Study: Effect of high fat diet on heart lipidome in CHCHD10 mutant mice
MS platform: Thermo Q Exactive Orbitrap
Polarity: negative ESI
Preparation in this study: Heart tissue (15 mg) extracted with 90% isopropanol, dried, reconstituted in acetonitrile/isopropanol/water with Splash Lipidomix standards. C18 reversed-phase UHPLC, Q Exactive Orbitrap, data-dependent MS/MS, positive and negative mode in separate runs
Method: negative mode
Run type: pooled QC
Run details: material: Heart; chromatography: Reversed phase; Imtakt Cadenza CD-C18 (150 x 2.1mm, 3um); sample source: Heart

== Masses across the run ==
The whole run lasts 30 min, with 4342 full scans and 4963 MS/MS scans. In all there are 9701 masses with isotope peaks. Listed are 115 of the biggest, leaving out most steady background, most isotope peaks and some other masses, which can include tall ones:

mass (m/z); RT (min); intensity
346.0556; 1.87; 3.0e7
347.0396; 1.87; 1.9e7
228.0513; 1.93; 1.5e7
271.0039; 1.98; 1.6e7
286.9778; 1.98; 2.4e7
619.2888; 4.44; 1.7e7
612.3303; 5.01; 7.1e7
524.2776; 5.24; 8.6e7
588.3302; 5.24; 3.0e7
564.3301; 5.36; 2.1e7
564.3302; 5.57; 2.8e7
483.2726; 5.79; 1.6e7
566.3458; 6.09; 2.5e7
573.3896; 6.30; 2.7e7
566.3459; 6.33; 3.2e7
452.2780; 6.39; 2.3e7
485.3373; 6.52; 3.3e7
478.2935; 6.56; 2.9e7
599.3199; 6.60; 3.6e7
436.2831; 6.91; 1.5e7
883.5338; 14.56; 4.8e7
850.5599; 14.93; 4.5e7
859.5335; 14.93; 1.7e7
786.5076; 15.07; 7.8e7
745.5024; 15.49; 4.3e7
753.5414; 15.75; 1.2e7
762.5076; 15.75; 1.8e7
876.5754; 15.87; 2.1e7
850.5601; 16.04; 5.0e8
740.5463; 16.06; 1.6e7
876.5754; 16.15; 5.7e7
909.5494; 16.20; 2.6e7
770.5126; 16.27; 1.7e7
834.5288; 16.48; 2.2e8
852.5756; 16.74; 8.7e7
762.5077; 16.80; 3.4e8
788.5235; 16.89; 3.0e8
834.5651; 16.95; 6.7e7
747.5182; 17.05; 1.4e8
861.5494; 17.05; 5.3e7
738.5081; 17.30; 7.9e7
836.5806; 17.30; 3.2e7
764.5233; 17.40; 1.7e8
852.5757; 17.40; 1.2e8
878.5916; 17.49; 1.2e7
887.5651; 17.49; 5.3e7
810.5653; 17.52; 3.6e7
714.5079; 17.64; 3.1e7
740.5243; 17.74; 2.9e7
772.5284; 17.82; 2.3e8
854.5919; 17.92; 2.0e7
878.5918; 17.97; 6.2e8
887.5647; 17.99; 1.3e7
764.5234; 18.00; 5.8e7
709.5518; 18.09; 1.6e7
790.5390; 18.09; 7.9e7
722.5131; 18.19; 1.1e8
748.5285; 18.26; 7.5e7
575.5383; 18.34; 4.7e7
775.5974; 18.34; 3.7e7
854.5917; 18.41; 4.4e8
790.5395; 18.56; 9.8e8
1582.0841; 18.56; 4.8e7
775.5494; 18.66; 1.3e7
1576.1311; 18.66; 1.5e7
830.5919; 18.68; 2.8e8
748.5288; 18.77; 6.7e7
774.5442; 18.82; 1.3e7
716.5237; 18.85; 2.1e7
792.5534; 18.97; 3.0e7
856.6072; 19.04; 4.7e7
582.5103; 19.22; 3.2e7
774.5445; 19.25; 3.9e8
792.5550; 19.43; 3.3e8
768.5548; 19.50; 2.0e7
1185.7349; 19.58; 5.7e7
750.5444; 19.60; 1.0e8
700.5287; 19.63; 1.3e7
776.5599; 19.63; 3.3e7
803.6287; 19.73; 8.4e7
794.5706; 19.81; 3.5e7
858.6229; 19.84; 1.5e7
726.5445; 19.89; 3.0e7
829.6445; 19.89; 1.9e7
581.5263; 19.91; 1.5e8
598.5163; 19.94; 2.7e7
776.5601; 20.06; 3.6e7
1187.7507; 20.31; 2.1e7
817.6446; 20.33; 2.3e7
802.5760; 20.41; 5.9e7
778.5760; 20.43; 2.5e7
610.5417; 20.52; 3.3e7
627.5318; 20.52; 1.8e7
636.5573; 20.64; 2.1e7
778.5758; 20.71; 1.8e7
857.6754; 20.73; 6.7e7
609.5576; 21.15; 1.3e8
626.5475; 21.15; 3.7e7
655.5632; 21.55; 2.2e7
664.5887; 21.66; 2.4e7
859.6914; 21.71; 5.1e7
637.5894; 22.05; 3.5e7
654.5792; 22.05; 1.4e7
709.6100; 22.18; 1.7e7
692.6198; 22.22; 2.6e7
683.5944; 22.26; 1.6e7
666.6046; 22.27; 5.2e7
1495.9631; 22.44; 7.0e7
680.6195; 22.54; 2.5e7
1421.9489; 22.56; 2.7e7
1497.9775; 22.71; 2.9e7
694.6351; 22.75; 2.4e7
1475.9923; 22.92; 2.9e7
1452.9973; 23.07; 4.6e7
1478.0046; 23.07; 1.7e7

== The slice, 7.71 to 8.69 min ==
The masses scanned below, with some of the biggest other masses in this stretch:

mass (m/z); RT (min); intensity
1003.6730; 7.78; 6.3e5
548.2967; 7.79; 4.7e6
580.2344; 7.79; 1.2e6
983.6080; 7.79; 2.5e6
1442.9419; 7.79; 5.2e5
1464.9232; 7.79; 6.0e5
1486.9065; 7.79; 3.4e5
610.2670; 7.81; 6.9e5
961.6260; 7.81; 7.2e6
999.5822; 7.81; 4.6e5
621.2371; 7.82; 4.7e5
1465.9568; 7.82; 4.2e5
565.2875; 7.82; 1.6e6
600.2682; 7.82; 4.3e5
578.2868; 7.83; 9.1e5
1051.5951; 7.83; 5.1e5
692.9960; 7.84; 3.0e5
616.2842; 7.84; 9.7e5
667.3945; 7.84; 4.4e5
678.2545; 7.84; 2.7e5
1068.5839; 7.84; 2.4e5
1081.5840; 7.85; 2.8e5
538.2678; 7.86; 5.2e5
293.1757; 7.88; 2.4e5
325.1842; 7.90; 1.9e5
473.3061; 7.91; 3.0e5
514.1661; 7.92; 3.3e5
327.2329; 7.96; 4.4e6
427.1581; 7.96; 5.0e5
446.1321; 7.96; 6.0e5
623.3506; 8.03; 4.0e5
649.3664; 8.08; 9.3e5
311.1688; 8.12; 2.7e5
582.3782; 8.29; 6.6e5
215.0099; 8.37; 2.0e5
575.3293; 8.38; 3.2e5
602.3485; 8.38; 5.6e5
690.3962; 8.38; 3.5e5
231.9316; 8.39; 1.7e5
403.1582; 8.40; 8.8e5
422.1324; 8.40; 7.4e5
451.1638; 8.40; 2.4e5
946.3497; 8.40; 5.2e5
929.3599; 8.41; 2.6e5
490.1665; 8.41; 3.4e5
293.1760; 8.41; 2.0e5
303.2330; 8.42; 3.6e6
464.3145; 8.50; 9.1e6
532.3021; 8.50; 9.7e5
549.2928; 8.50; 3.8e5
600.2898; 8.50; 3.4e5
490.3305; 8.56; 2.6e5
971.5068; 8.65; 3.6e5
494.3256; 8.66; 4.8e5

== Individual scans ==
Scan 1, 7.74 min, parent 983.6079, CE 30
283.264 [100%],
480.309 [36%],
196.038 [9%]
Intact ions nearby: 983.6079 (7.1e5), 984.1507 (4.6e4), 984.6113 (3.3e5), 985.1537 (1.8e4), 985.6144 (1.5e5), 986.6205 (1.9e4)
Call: Ion formula probably C46H94N2NaO14P2-. This ion alone may not settle the call.
Peak assignments: 283.264: C18H35O2-

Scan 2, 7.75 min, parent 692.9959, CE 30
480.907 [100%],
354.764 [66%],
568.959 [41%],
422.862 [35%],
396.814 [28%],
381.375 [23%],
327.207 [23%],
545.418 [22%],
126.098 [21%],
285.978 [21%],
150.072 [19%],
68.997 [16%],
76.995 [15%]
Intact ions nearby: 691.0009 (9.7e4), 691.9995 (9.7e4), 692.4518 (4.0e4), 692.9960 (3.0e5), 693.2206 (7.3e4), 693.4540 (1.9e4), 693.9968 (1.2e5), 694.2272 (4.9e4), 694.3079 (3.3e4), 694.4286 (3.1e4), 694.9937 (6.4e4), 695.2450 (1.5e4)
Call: Reads as inorganic or metal-containing ion.

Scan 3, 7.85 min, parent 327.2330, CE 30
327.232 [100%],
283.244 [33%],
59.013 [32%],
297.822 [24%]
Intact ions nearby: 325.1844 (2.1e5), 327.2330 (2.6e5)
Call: Tentatively the lipid FA 22:6 (C22H32O2, [M-H]-).
Peak assignments: 59.013: C2H3O2-; 283.244: C21H31-; 327.232: C22H31O2- precursor

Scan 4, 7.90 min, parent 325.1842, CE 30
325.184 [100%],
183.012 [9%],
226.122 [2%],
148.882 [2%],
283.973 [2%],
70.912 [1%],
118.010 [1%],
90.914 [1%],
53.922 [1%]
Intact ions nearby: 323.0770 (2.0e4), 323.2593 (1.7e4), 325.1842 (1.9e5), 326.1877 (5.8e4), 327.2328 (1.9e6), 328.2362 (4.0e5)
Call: Ion formula probably C18H29O3S-.
Peak assignments: 183.012: C8H7O3S-; 325.184: C18H29O3S- precursor

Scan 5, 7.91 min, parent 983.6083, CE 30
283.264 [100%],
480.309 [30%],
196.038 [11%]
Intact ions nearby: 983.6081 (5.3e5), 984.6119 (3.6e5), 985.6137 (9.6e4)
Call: Ion formula probably C46H94N2NaO14P2-. This ion alone may not settle the call.
Peak assignments: 283.264: C18H35O2-

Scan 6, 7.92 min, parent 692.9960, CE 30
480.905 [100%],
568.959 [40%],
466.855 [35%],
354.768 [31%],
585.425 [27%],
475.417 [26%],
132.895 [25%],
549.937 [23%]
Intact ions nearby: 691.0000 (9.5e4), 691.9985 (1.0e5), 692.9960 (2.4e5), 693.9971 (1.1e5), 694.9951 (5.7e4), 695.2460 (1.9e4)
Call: Reads as inorganic or metal-containing ion.

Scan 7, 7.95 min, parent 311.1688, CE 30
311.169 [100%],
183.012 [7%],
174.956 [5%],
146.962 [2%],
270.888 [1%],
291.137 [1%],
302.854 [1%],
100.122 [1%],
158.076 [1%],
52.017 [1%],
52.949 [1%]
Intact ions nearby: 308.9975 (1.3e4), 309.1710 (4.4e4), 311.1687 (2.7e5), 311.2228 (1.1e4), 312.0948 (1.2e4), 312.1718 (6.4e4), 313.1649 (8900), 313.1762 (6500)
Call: Ion formula probably C17H27O3S-. This scan alone may not settle the call.

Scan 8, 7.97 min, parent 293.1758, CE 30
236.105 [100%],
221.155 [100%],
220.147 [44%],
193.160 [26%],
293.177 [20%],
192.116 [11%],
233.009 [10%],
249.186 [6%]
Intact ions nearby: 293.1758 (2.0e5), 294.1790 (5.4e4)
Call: [M-H]- of C17H26O4; probably CC(C)(C)C1=CC(O)(CCC(=O)O)C=C(C(C)(C)C)C1=O or a near isomer. Class: Prenol lipids.
Peak assignments: 192.116: C12H16O2-•; 193.160: C13H21O-; 220.147: C14H20O2-•; 221.155: C14H21O2-; 236.105: C13H16O4-•; 249.186: C16H25O2-; 293.177: C17H25O4- precursor
Candidates for C17H26O4 [M-H]-, with the chance of each: CC(C)(C)C1=CC(O)(CCC(=O)O)C=C(C(C)(C)C)C1=O, p=0.44; something else, p=0.56

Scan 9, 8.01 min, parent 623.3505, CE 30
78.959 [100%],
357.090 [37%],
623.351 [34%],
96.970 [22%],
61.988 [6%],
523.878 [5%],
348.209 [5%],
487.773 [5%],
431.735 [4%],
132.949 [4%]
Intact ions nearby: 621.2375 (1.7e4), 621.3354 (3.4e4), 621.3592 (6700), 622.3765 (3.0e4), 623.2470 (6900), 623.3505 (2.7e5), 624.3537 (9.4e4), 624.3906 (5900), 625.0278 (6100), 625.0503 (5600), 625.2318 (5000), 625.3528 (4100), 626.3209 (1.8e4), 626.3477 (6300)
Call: Ranked ion formulas (unconfirmed): C37H52O6P- 0.68. Top candidate: [M-H]- of C37H53O6P. If C37H52O6P-: fragment formulas: 357.090 C19H18O5P-, 96.970 H2O4P-, 78.959 O3P-.

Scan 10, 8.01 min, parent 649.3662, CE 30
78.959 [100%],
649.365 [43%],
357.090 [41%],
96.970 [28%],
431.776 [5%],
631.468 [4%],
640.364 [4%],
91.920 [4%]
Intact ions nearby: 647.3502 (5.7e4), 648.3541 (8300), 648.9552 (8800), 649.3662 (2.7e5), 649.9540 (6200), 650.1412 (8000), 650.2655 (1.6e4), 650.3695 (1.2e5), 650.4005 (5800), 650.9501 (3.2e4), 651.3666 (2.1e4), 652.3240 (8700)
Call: Ranked ion formulas (unconfirmed): C39H54O6P- 0.85. Top candidate: [M-H]- of C39H55O6P. If C39H54O6P-: fragments: 357.090 C19H18O5P-, 96.970 H2O4P-, 78.959 O3P-.

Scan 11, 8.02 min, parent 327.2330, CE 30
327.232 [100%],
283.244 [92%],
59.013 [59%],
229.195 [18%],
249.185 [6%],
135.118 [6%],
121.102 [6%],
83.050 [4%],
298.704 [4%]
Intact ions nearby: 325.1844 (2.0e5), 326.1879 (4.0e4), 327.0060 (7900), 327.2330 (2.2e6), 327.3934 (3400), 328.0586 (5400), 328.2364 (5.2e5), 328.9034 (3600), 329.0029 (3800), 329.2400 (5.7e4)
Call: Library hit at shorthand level: FA 22:6 | C22H32O2 | [M-H]-. Class: fatty acid.
Peak assignments: 59.013: C2H3O2-; 83.050: C5H7O-; 121.102: C9H13-; 135.118: C10H15-; 229.195: C17H25-; 283.244: C21H31-; 327.232: C22H31O2- precursor

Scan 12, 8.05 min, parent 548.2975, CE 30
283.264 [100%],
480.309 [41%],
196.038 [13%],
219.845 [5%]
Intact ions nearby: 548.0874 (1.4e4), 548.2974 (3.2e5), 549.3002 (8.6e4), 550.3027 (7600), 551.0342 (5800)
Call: Ranked ion formulas (unconfirmed): C28H42N3O8- 0.54. Top candidate: [M-H]- of C28H43N3O8.

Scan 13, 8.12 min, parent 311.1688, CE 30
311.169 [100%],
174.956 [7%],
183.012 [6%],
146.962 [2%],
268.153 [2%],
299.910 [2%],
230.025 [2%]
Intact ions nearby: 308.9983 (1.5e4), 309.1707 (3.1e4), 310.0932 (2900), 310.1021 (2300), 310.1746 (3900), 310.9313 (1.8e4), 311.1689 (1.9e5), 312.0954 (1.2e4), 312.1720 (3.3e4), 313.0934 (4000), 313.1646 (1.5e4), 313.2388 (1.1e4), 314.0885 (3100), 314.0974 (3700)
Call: Ion formula probably C17H27O3S-. This scan alone may not settle the call.

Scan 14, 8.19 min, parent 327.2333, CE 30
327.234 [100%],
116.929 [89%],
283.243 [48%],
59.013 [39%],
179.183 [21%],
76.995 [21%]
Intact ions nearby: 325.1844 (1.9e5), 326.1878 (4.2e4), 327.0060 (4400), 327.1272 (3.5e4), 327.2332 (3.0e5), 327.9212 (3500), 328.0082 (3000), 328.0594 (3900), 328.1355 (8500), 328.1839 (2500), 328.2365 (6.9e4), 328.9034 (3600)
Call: C22H31O2-; most likely C22H32O2 as [M-H]-. No structure assigned.

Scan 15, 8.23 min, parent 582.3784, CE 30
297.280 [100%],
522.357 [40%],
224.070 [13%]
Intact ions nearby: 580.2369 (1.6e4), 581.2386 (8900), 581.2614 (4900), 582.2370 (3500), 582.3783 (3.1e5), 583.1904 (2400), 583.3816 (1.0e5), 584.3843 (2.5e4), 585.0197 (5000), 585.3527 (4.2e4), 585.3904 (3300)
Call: [M+HCOO]- of LPC 19:0, C27H56NO7P (rule-based lipid annotation). The spectrum gives chain length, not branching or attachment site.
Peak assignments: 297.280: C19H37O2-; 522.357: C26H53NO7P-

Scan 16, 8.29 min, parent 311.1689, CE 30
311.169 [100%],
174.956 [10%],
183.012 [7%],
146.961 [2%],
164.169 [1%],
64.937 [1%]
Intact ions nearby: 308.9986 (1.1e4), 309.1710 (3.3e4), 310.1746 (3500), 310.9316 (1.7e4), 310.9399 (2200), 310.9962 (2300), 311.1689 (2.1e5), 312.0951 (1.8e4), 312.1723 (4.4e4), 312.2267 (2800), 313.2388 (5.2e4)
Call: The ion is C17H27O3S-. This scan alone may not settle the call.

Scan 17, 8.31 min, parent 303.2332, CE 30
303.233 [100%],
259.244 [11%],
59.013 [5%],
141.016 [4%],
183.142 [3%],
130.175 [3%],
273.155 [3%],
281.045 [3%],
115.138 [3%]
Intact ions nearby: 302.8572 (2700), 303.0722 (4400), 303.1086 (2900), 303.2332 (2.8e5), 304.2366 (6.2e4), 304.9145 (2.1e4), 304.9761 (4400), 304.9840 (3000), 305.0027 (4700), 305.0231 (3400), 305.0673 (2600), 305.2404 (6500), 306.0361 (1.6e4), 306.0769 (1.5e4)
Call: C20H31O2-; most likely C20H32O2 as [M-H]-. No structure assigned.

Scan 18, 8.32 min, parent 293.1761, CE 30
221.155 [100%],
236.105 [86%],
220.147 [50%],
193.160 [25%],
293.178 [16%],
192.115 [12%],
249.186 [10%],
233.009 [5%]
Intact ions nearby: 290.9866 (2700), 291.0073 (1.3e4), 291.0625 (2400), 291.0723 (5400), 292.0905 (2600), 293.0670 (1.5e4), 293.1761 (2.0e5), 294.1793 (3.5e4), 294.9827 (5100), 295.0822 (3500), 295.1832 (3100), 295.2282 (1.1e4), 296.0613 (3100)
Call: [M-H]- of C17H26O4; probably CC(C)(C)C1=CC(O)(CCC(=O)O)C=C(C(C)(C)C)C1=O or a near isomer. Class: Prenol lipids.
Peak assignments: 192.115: C12H16O2-•; 193.160: C13H21O-; 220.147: C14H20O2-•; 221.155: C14H21O2-; 236.105: C13H16O4-•; 249.186: C16H25O2-; 293.178: C17H25O4- precursor
Candidates for C17H26O4 [M-H]-, with the chance of each: CC(C)(C)C1=CC(O)(CCC(=O)O)C=C(C(C)(C)C)C1=O, p=0.44; something else, p=0.56

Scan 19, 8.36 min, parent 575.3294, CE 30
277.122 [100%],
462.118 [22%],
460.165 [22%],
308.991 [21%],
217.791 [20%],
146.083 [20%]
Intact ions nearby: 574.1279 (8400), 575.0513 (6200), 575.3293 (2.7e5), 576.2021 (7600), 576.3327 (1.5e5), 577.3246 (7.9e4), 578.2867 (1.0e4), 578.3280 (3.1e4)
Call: C29H52ClN2O5S-; most likely C29H52N2O5S as [M+Cl]-. No structure assigned. This scan alone may not settle the call.
Peak assignments: 146.083: C6H12NO3-; 277.122: C11H21N2O4S-
Candidates for C29H52N2O5S [M+Cl]-, with the chance of each: CCCCCC=CCC=CCCCCCCCC(=O)SCCNC(=O)CCNC(=O)C(O)C(C)(C)CO (in silico), p=0.14; something else, p=0.86

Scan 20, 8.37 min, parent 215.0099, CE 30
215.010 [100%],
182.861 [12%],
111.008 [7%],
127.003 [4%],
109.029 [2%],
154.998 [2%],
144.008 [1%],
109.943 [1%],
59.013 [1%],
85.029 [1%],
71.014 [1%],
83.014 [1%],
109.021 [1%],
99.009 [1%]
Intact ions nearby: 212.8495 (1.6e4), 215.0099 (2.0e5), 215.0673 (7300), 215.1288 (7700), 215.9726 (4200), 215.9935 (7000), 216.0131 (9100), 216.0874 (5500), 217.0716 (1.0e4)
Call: Ion formula probably C10H3N2O4-.

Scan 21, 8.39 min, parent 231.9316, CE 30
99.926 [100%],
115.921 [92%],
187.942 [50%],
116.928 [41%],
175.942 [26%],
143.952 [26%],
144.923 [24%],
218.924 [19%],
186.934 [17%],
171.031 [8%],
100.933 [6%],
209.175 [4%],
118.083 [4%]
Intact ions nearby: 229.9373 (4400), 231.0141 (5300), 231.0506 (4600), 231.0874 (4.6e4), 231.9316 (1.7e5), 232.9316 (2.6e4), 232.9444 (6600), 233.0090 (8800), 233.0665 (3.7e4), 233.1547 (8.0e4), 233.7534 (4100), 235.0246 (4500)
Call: Reads as inorganic or metal-containing ion.

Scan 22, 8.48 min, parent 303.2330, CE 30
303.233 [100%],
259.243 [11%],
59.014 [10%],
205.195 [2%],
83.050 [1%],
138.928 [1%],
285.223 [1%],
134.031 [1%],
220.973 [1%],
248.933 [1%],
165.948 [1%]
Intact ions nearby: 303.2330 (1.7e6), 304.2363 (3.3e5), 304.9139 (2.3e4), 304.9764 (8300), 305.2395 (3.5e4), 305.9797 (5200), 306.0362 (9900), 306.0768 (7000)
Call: C20H31O2-; most likely C20H32O2 as [M-H]-. No structure assigned. Class: Fatty Acyls.
Peak assignments: 59.014: C2H3O2-; 83.050: C5H7O-; 205.195: C15H25-; 259.243: C19H31-; 285.223: C20H29O-; 303.233: C20H31O2- precursor

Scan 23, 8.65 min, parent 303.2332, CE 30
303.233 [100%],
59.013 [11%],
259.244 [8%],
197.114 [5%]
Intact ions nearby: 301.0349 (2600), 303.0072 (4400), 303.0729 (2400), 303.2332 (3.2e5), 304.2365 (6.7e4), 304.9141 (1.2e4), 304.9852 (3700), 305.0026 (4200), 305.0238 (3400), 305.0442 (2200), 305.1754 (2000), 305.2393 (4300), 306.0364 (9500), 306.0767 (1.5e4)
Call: C20H31O2-; most likely C20H32O2 as [M-H]-. No structure assigned.
Peak assignments: 59.013: C2H3O2-; 259.244: C19H31-; 303.233: C20H31O2- precursor

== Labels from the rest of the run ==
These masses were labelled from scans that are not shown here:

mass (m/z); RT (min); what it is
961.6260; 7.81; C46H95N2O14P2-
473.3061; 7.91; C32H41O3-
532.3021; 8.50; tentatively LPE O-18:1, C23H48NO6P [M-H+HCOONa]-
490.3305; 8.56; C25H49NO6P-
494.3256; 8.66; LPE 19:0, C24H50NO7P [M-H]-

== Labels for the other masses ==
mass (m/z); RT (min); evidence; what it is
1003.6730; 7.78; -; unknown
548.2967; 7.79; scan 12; unknown
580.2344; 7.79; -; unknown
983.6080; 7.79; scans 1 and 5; tentatively C46H94N2NaO14P2-
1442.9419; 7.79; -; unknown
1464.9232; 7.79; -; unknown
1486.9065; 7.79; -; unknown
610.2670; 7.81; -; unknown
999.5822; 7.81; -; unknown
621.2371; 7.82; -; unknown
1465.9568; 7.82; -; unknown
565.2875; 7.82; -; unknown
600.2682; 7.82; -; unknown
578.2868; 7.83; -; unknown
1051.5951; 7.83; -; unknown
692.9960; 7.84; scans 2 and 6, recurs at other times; probably an inorganic or metal-containing ion (perhaps background, or a peak's tail)
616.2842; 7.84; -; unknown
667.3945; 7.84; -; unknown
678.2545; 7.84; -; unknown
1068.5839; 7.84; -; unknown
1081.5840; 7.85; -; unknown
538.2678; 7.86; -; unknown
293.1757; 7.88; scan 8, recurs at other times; likely CC(C)(C)C1=CC(O)(CCC(=O)O)C=C(C(C)(C)C)C1=O or an isomer, C17H26O4 [M-H]-, usually a lab contaminant (perhaps background, or a peak's tail)
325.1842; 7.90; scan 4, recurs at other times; tentatively C18H29O3S- (perhaps background, or a peak's tail)
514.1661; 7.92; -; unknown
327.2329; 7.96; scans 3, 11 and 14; putatively FA 22:6, C22H32O2 [M-H]-
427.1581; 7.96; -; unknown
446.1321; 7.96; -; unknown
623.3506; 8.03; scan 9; unknown
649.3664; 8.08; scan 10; unknown
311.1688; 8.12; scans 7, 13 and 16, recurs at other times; tentatively C17H27O3S- (perhaps background, or a peak's tail)
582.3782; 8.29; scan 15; LPC 19:0, C27H56NO7P [M+HCOO]-
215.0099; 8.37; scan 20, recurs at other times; tentatively C10H3N2O4- (perhaps background, or a peak's tail)
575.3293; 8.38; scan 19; probably C29H52N2O5S [M+Cl]-
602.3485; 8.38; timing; probably [M+NO3]- of the molecule that gives 575.3293 (C29H52N2O5S)
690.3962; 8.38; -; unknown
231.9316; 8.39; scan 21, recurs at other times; probably an inorganic or metal-containing ion (perhaps background, or a peak's tail)
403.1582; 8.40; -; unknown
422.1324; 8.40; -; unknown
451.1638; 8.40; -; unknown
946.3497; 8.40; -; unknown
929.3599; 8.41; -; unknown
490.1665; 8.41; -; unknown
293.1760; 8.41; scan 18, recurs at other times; likely CC(C)(C)C1=CC(O)(CCC(=O)O)C=C(C(C)(C)C)C1=O or an isomer, C17H26O4 [M-H]-, usually a lab contaminant (perhaps background, or a peak's tail)
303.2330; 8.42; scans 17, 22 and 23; probably C20H32O2 [M-H]-
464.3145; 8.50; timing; probably [M-H]- of the molecule that gives 532.3021 (tentatively LPE O-18:1)
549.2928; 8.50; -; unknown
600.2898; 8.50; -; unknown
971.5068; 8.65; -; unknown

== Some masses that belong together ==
- At 8.38 min, 2 masses probably come from one molecule, C29H52N2O5S: 575.3293 [M+Cl]- and 602.3485 [M+NO3]-.
- At 8.50 min, 2 masses probably come from one molecule, tentatively LPE O-18:1 (C23H48NO6P): 532.3021 [M-H+HCOONa]- and 464.3145 [M-H]-.